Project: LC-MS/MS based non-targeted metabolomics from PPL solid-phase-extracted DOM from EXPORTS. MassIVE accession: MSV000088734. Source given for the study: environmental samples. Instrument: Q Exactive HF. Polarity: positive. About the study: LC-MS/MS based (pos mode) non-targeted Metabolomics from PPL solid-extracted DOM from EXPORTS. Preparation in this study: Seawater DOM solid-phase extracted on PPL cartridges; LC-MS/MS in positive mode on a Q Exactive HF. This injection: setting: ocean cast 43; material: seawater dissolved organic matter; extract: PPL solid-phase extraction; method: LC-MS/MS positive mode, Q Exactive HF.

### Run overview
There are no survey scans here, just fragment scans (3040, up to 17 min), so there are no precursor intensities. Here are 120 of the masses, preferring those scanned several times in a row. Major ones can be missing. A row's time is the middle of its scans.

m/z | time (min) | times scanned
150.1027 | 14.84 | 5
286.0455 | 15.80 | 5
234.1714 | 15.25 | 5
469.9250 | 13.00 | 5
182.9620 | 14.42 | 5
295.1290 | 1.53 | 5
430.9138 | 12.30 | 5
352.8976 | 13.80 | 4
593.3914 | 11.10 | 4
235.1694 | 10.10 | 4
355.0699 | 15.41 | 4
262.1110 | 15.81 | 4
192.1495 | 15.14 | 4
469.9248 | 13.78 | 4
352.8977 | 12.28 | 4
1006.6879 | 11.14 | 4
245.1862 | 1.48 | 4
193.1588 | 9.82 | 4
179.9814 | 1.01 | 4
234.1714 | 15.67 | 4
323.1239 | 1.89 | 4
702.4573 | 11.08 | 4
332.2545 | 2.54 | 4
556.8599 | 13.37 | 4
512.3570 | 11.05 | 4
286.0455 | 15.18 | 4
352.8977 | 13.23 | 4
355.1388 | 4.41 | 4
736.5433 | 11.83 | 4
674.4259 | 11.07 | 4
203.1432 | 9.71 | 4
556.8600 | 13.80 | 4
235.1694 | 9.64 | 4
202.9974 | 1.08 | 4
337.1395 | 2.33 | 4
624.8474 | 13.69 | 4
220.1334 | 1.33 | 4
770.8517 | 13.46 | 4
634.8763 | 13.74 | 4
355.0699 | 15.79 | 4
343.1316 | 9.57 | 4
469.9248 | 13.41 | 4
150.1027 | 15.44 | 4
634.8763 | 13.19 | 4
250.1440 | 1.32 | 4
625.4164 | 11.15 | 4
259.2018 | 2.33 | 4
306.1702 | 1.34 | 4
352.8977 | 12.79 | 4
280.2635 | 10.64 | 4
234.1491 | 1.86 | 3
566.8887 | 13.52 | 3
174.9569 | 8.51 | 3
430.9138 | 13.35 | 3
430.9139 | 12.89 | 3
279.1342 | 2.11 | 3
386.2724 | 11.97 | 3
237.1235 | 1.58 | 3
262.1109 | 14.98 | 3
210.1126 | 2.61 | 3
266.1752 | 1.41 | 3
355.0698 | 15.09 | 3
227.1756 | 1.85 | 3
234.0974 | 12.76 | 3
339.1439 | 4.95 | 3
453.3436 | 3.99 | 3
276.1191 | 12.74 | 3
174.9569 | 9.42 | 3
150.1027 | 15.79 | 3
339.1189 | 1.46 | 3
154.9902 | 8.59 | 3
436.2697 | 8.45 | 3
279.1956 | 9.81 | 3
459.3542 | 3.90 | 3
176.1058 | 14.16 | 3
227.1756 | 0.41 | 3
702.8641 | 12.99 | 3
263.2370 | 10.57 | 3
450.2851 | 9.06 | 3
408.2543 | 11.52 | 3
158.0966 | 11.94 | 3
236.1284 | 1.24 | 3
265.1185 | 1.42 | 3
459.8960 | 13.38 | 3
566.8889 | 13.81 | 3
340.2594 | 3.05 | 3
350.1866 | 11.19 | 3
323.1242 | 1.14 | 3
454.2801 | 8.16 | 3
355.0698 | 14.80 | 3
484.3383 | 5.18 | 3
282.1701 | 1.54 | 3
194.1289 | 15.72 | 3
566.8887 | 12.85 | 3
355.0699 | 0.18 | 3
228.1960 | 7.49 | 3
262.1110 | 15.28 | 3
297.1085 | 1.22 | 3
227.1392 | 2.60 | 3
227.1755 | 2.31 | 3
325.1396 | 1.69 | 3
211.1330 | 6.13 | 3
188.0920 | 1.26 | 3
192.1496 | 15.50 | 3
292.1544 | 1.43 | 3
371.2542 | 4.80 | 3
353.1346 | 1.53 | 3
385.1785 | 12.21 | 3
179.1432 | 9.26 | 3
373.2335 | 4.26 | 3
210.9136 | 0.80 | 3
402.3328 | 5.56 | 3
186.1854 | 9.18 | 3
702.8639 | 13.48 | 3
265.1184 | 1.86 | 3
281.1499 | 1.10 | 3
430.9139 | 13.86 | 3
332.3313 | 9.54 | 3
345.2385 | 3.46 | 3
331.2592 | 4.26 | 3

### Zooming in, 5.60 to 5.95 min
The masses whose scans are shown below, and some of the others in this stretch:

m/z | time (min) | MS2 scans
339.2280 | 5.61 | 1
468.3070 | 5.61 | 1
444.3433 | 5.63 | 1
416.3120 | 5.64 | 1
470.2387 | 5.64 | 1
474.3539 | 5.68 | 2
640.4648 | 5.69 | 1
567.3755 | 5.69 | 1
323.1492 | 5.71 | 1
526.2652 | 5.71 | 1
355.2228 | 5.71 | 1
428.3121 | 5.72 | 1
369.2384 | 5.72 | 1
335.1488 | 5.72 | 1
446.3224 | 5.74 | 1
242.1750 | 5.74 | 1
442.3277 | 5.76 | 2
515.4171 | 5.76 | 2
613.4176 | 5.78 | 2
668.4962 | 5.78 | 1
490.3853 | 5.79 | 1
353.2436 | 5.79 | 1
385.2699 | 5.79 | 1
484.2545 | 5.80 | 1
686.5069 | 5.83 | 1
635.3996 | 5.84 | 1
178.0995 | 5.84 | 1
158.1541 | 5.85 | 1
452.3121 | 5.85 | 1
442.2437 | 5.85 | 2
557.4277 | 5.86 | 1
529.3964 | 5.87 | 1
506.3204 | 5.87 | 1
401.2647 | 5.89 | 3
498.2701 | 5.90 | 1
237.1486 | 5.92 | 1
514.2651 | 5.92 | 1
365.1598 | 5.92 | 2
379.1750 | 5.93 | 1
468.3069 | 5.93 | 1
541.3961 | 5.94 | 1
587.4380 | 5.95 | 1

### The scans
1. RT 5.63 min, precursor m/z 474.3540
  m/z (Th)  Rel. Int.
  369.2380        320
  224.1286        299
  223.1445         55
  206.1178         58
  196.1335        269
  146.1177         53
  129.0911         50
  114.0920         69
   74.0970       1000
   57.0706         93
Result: Tentative composition C24H48N3O6+. A better scan would help confirm this.
Peak formulas, by exact mass:
57.0706 = C4H9+
74.0970 = C4H12N+
114.0920 = C6H12NO+
129.0911 = C7H13O2+
146.1177 = C7H16NO2+
196.1335 = C11H18NO2+
206.1178 = C12H16NO2+
223.1445 = C12H19N2O2+
224.1286 = C12H18NO3+

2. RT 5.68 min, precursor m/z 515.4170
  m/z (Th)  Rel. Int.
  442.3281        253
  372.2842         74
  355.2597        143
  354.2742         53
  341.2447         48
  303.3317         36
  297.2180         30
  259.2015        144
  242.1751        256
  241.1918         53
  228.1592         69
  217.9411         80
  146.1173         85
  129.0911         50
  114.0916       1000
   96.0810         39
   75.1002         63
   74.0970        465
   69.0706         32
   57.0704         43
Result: Small ions: 129.0911 C7H13O2+, 114.0916 C6H12NO+, 74.0970 C4H12N+. Ranked ion formulas (unconfirmed): C27H55N4O5+, score 0.33.

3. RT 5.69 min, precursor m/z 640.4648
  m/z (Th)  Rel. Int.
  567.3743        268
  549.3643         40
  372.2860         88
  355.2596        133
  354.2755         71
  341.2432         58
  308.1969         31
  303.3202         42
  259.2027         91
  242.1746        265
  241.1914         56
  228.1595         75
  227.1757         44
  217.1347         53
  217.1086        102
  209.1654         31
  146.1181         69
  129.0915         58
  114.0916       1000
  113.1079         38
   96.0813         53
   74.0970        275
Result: Small ions: 146.1181 C7H16NO2+, 129.0915 C7H13O2+, 114.0916 C6H12NO+, 96.0813 C6H10N+, 74.0970 C4H12N+.

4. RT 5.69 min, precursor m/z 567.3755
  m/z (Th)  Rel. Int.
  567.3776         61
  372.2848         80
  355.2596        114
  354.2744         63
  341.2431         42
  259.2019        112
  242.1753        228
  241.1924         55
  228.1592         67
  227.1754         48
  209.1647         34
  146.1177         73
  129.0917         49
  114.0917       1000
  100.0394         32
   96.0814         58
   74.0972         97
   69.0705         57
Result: Tentative composition C29H51N4O7+.
Peak formulas, by exact mass:
69.0705 = C5H9+
74.0972 = C4H12N+
96.0814 = C6H10N+
114.0917 = C6H12NO+
129.0917 = C7H13O2+
146.1177 = C7H16NO2+
227.1754 = C12H23N2O2+
241.1924 = C13H25N2O2+
242.1753 = C13H24NO3+
259.2019 = C13H27N2O3+
355.2596 = C19H35N2O4+
567.3776 = C29H51N4O7+ precursor

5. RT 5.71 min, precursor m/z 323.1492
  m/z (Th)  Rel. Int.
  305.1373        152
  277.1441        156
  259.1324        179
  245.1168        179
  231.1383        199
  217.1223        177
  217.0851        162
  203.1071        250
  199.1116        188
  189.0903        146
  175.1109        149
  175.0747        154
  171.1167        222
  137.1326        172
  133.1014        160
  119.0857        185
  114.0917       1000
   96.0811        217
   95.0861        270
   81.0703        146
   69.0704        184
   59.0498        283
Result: C17H23O6+; most likely C17H22O6 as [M+H]+. No structure assigned.
Peak formulas, by exact mass:
59.0498 = C3H7O+
69.0704 = C5H9+
81.0703 = C6H9+
95.0861 = C7H11+
119.0857 = C9H11+
133.1014 = C10H13+
137.1326 = C10H17+
171.1167 = C13H15+
199.1116 = C14H15O+
203.1071 = C13H15O2+
217.1223 = C14H17O2+
231.1383 = C15H19O2+ loss of C2H4O4
277.1441 = C16H21O4+ loss of CH2O2

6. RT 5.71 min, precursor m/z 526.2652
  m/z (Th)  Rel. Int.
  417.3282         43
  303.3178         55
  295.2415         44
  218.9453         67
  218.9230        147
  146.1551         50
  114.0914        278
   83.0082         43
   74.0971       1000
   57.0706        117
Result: Small ions: 114.0914 C6H12NO+, 74.0971 C4H12N+.

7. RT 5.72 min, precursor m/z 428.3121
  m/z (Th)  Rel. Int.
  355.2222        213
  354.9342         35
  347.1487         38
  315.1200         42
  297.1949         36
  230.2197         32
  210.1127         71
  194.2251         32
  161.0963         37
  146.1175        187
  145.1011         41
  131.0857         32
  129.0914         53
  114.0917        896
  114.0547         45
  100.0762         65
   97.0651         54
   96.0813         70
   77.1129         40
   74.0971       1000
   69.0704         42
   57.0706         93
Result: Tentative composition C22H42N3O5+.
Peak formulas, by exact mass:
57.0706 = C4H9+
69.0704 = C5H9+
74.0971 = C4H12N+
96.0813 = C6H10N+
97.0651 = C6H9O+
100.0762 = C5H10NO+
114.0547 = C5H8NO2+
114.0917 = C6H12NO+
129.0914 = C7H13O2+
145.1011 = C11H13+
146.1175 = C7H16NO2+
210.1127 = C11H16NO3+

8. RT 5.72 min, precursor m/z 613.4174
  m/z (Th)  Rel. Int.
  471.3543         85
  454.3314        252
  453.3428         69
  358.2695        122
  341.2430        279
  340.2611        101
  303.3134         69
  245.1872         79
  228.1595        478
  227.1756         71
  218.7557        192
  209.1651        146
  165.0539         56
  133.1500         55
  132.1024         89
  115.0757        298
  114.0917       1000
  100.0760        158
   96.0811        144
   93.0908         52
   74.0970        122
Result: C31H57N4O8+; most likely C31H56N4O8 as [M+H]+. No structure assigned.
Peak formulas, by exact mass:
74.0970 = C4H12N+
96.0811 = C6H10N+
100.0760 = C5H10NO+
114.0917 = C6H12NO+
115.0757 = C6H11O2+
132.1024 = C6H14NO2+
209.1651 = C12H21N2O+
227.1756 = C12H23N2O2+
228.1595 = C12H22NO3+
245.1872 = C12H25N2O3+
303.3134 = C16H39N4O+
340.2611 = C18H34N3O3+
454.3314 = C26H46O6+•

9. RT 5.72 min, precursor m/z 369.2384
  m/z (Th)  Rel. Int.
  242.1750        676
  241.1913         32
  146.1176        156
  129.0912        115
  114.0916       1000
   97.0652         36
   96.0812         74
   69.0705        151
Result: Tentative composition C19H33N2O5+.
Peak formulas, by exact mass:
69.0705 = C5H9+
96.0812 = C6H10N+
114.0916 = C6H12NO+
129.0912 = C7H13O2+
146.1176 = C7H16NO2+
242.1750 = C13H24NO3+

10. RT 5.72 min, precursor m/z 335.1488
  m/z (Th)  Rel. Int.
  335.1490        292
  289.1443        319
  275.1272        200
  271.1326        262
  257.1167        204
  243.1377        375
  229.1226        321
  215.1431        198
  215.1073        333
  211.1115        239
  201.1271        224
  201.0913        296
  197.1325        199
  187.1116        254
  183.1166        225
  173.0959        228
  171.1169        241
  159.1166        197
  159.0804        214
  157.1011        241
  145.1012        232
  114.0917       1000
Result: The ion is C18H23O6+.
Peak formulas, by exact mass:
145.1012 = C11H13+
157.1011 = C12H13+
159.0804 = C11H11O+
159.1166 = C12H15+
171.1169 = C13H15+
173.0959 = C12H13O+
183.1166 = C14H15+
187.1116 = C13H15O+
197.1325 = C15H17+
201.0913 = C13H13O2+
215.1073 = C14H15O2+
215.1431 = C15H19O+
229.1226 = C15H17O2+
289.1443 = C17H21O4+ loss of CH2O2
335.1490 = C18H23O6+ precursor

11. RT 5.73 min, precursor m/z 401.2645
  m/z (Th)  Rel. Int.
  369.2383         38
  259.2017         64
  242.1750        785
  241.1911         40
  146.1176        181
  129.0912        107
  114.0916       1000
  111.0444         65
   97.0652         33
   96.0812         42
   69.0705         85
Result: [M+H]+ of C20H36N2O6; a weak lead is COC(=O)CCCCCNC(=O)CCCCC(=O)NCCCCCC(=O)OC or something close to it. Likely class: Fatty Acyls.
Peak formulas, by exact mass:
69.0705 = C5H9+
96.0812 = C6H10N+
111.0444 = C6H7O2+
114.0916 = C6H12NO+
129.0912 = C7H13O2+
146.1176 = C7H16NO2+
241.1911 = C13H25N2O2+
242.1750 = C13H24NO3+
259.2017 = C13H27N2O3+

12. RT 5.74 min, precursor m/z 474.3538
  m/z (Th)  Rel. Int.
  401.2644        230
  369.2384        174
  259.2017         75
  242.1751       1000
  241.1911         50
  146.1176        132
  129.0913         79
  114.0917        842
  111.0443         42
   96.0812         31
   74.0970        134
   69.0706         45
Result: C24H48N3O6+; most likely C24H44N2O6 as [M+NH4]+. No structure assigned.
Peak formulas, by exact mass:
69.0706 = C5H9+
74.0970 = C4H12N+
111.0443 = C6H7O2+
114.0917 = C6H12NO+
129.0913 = C7H13O2+
146.1176 = C7H16NO2+
241.1911 = C13H25N2O2+
242.1751 = C13H24NO3+
259.2017 = C13H27N2O3+

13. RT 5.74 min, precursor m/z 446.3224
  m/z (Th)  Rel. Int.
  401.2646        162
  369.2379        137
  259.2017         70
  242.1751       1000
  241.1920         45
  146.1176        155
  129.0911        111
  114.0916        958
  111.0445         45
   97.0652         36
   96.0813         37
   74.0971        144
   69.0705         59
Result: Tentative composition C22H44N3O6+.
Peak formulas, by exact mass:
69.0705 = C5H9+
74.0971 = C4H12N+
111.0445 = C6H7O2+
114.0916 = C6H12NO+
129.0911 = C7H13O2+
146.1176 = C7H16NO2+
241.1920 = C13H25N2O2+
242.1751 = C13H24NO3+
259.2017 = C13H27N2O3+

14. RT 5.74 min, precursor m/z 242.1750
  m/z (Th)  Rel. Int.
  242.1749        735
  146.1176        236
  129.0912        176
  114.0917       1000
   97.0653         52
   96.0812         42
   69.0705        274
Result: C13H24NO3+; most likely C13H23NO3 as [M+H]+. No structure assigned.
Peak formulas, by exact mass:
69.0705 = C5H9+
96.0812 = C6H10N+
97.0653 = C6H9O+
114.0917 = C6H12NO+
129.0912 = C7H13O2+
146.1176 = C7H16NO2+ loss of C6H8O
242.1749 = C13H24NO3+ precursor

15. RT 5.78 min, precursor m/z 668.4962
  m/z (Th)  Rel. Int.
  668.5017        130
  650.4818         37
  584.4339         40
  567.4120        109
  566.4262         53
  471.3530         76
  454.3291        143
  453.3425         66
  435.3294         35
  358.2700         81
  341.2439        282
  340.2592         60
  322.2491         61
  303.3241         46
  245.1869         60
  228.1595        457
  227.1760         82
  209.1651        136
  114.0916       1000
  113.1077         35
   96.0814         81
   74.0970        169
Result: C35H66N5O7+; most likely C35H65N5O7 as [M+H]+. No structure assigned.
Peak formulas, by exact mass:
74.0970 = C4H12N+
96.0814 = C6H10N+
114.0916 = C6H12NO+
209.1651 = C12H21N2O+
227.1760 = C12H23N2O2+
228.1595 = C12H22NO3+
245.1869 = C12H25N2O3+
322.2491 = C18H32N3O2+
341.2439 = C18H33N2O4+
454.3291 = C24H44N3O5+
567.4120 = C30H55N4O6+
668.5017 = C35H66N5O7+ precursor
Candidates for C35H65N5O7 [M+H]+, with the chance of each:
0.07 CCCCC(=O)NCCCCCC(=O)NCCCCCC(=O)NCCCCCC(=O)NCCCCCC(=O)NCCCCCC(=O)O (in silico)
0.03 CC(C)CC(=O)NCCCCCC(=O)NCCCCCC(=O)NCCCCCC(=O)NCCCCCC(=O)NCCCCCC(=O)O (in silico)
0.90 something else

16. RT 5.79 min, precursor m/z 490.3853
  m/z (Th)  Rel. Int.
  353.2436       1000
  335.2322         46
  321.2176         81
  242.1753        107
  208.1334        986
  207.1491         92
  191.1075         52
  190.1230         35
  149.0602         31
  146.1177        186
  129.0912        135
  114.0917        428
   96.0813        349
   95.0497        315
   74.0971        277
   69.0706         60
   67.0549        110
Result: Small ions: 146.1177 C7H16NO2+, 129.0912 C7H13O2+, 114.0917 C6H12NO+, 96.0813 C6H10N+, 95.0497 C6H7O+, 74.0971 C4H12N+, 69.0706 C5H9+, 67.0549 C5H7+.

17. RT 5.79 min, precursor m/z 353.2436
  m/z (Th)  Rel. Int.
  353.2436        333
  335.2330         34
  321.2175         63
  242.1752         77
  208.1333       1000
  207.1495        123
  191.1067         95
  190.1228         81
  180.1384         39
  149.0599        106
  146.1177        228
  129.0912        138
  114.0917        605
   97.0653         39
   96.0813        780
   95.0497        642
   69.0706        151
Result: C19H33N2O4+; most likely C19H32N2O4 as [M+H]+. No structure assigned. Likely class: Fatty Acyls.
Peak formulas, by exact mass:
69.0706 = C5H9+
95.0497 = C6H7O+
96.0813 = C6H10N+
114.0917 = C6H12NO+
129.0912 = C7H13O2+
146.1177 = C7H16NO2+
149.0599 = C9H9O2+
190.1228 = C12H16NO+
191.1067 = C12H15O2+
207.1495 = C12H19N2O+
208.1333 = C12H18NO2+
242.1752 = C13H24NO3+
321.2175 = C18H29N2O3+ loss of CH4O
353.2436 = C19H33N2O4+ precursor

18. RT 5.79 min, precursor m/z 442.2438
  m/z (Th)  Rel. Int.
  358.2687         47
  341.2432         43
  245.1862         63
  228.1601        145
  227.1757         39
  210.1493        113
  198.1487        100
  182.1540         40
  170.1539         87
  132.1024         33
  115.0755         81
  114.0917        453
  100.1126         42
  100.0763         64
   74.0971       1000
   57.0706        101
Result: Small ions: 115.0755 C6H11O2+, 114.0917 C6H12NO+, 100.0763 C5H10NO+, 74.0971 C4H12N+.

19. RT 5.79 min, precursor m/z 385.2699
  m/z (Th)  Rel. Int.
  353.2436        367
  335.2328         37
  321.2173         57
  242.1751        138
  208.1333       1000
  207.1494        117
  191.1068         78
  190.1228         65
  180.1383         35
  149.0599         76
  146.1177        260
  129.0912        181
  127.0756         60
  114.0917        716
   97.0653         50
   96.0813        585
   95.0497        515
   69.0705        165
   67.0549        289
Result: C20H37N2O5+; most likely C20H36N2O5 as [M+H]+. No structure assigned. Likely class: Fatty Acyls.
Peak formulas, by exact mass:
67.0549 = C5H7+
69.0705 = C5H9+
95.0497 = C6H7O+
96.0813 = C6H10N+
97.0653 = C6H9O+
114.0917 = C6H12NO+
127.0756 = C7H11O2+
129.0912 = C7H13O2+
146.1177 = C7H16NO2+
149.0599 = C9H9O2+
190.1228 = C12H16NO+
191.1068 = C12H15O2+
207.1494 = C12H19N2O+
208.1333 = C12H18NO2+
242.1751 = C13H24NO3+

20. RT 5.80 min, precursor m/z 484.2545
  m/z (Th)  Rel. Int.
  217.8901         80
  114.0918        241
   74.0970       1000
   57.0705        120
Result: Small ions: 114.0918 C6H12NO+, 74.0970 C4H12N+, 57.0705 C4H9+. Ranked ion formulas (unconfirmed): C24H38NO9+, score 0.82.

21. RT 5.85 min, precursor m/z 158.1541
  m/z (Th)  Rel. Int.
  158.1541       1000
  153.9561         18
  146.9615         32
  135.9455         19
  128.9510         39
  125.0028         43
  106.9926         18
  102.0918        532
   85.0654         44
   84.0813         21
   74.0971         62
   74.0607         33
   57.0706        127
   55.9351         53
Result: C9H20NO+; most likely C9H19NO as [M+H]+. No structure assigned.
Peak formulas, by exact mass:
57.0706 = C4H9+
74.0607 = C3H8NO+ loss of C6H12
74.0971 = C4H12N+ loss of C5H8O
85.0654 = C5H9O+ loss of C4H11N
102.0918 = C5H12NO+ loss of C4H8
158.1541 = C9H20NO+ precursor
Candidates for C9H19NO [M+H]+, with the chance of each:
0.06 3-methyl-N-(2-methylpropyl)butanamide, CC(C)CNC(=O)CC(C)C
0.06 N-(2-methylpropyl)pentanamide, CCCCC(=O)NCC(C)C
0.05 N,N-dibutylformamide, CCCCN(C=O)CCCC
0.83 something else

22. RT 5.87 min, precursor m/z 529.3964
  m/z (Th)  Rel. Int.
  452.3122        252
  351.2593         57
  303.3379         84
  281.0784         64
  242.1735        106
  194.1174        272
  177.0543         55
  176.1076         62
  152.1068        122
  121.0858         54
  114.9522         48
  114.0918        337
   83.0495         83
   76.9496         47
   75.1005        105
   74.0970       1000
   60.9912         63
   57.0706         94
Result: Small ions: 114.0918 C6H12NO+, 83.0495 C5H7O+, 74.0970 C4H12N+, 57.0706 C4H9+.

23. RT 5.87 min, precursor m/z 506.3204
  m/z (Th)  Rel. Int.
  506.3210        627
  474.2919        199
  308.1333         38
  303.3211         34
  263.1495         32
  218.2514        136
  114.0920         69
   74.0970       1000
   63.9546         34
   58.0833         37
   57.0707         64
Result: Small ions: 114.0920 C6H12NO+, 74.0970 C4H12N+.

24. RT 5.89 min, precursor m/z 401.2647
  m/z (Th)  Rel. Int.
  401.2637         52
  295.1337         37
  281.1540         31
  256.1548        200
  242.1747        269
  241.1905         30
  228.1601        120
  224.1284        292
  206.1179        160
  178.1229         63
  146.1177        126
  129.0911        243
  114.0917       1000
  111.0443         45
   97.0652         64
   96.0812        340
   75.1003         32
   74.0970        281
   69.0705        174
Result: Tentatively COC(=O)CCCCCNC(=O)CCCCC(=O)NCCCCCC(=O)OC (C20H36N2O6, [M+H]+). Likely class: Fatty Acyls.
Peak formulas, by exact mass:
69.0705 = C5H9+
74.0970 = C4H12N+
96.0812 = C6H10N+
97.0652 = C6H9O+
111.0443 = C6H7O2+
114.0917 = C6H12NO+
129.0911 = C7H13O2+
146.1177 = C7H16NO2+
178.1229 = C11H16NO+
206.1179 = C12H16NO2+
224.1284 = C12H18NO3+
228.1601 = C12H22NO3+
256.1548 = C13H22NO4+
401.2637 = C20H37N2O6+ precursor
Candidates for C20H36N2O6 [M+H]+, with the chance of each:
0.58 COC(=O)CCCCCNC(=O)CCCCC(=O)NCCCCCC(=O)OC
0.42 something else

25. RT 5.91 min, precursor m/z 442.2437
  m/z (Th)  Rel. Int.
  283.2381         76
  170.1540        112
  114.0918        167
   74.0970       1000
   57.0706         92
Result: Small ions: 114.0918 C6H12NO+, 74.0970 C4H12N+.

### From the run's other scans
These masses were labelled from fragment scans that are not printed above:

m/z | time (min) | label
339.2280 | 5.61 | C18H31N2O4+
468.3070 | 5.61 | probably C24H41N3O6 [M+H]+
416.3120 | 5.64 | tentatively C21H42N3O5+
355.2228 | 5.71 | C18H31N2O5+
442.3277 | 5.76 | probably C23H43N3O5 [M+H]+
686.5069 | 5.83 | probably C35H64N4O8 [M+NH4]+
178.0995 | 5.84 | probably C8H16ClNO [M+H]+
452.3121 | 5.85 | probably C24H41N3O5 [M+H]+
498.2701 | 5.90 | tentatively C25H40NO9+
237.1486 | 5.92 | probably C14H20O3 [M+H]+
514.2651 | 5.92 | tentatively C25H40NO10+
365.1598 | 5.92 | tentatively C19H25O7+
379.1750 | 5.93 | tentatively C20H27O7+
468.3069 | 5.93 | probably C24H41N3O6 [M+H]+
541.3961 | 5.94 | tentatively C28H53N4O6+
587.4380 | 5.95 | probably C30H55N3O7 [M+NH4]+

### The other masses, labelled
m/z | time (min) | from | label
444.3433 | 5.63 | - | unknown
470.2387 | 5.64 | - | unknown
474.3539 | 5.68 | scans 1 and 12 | probably C24H44N2O6 [M+NH4]+
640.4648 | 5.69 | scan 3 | unknown
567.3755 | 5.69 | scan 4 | tentatively C29H51N4O7+
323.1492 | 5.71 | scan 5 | probably C17H22O6 [M+H]+
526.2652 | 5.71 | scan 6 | unknown
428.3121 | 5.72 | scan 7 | tentatively C22H42N3O5+
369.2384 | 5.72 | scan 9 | tentatively C19H33N2O5+
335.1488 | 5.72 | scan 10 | C18H23O6+
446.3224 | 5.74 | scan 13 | tentatively C22H44N3O6+
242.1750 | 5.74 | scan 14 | probably C13H23NO3 [M+H]+
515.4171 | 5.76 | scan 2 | unknown
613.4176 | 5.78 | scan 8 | probably C31H56N4O8 [M+H]+
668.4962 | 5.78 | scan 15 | probably C35H65N5O7 [M+H]+
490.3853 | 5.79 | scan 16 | unknown
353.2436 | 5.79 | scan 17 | probably C19H32N2O4 [M+H]+
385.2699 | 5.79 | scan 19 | probably C20H36N2O5 [M+H]+
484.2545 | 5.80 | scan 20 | unknown
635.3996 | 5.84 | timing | probably [M+Na]+ of the molecule that gives 613.4176 (C31H56N4O8)
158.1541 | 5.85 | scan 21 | probably C9H19NO [M+H]+
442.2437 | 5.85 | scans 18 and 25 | unknown
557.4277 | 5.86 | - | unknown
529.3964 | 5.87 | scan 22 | unknown
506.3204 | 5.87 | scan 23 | unknown
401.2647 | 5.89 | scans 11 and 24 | tentatively COC(=O)CCCCCNC(=O)CCCCC(=O)NCCCCCC(=O)OC or an isomer, C20H36N2O6 [M+H]+, usually a lab contaminant

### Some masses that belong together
- At 5.78 min, 2 masses probably come from one molecule, C31H56N4O8: 613.4176 [M+H]+ and 635.3996 [M+Na]+.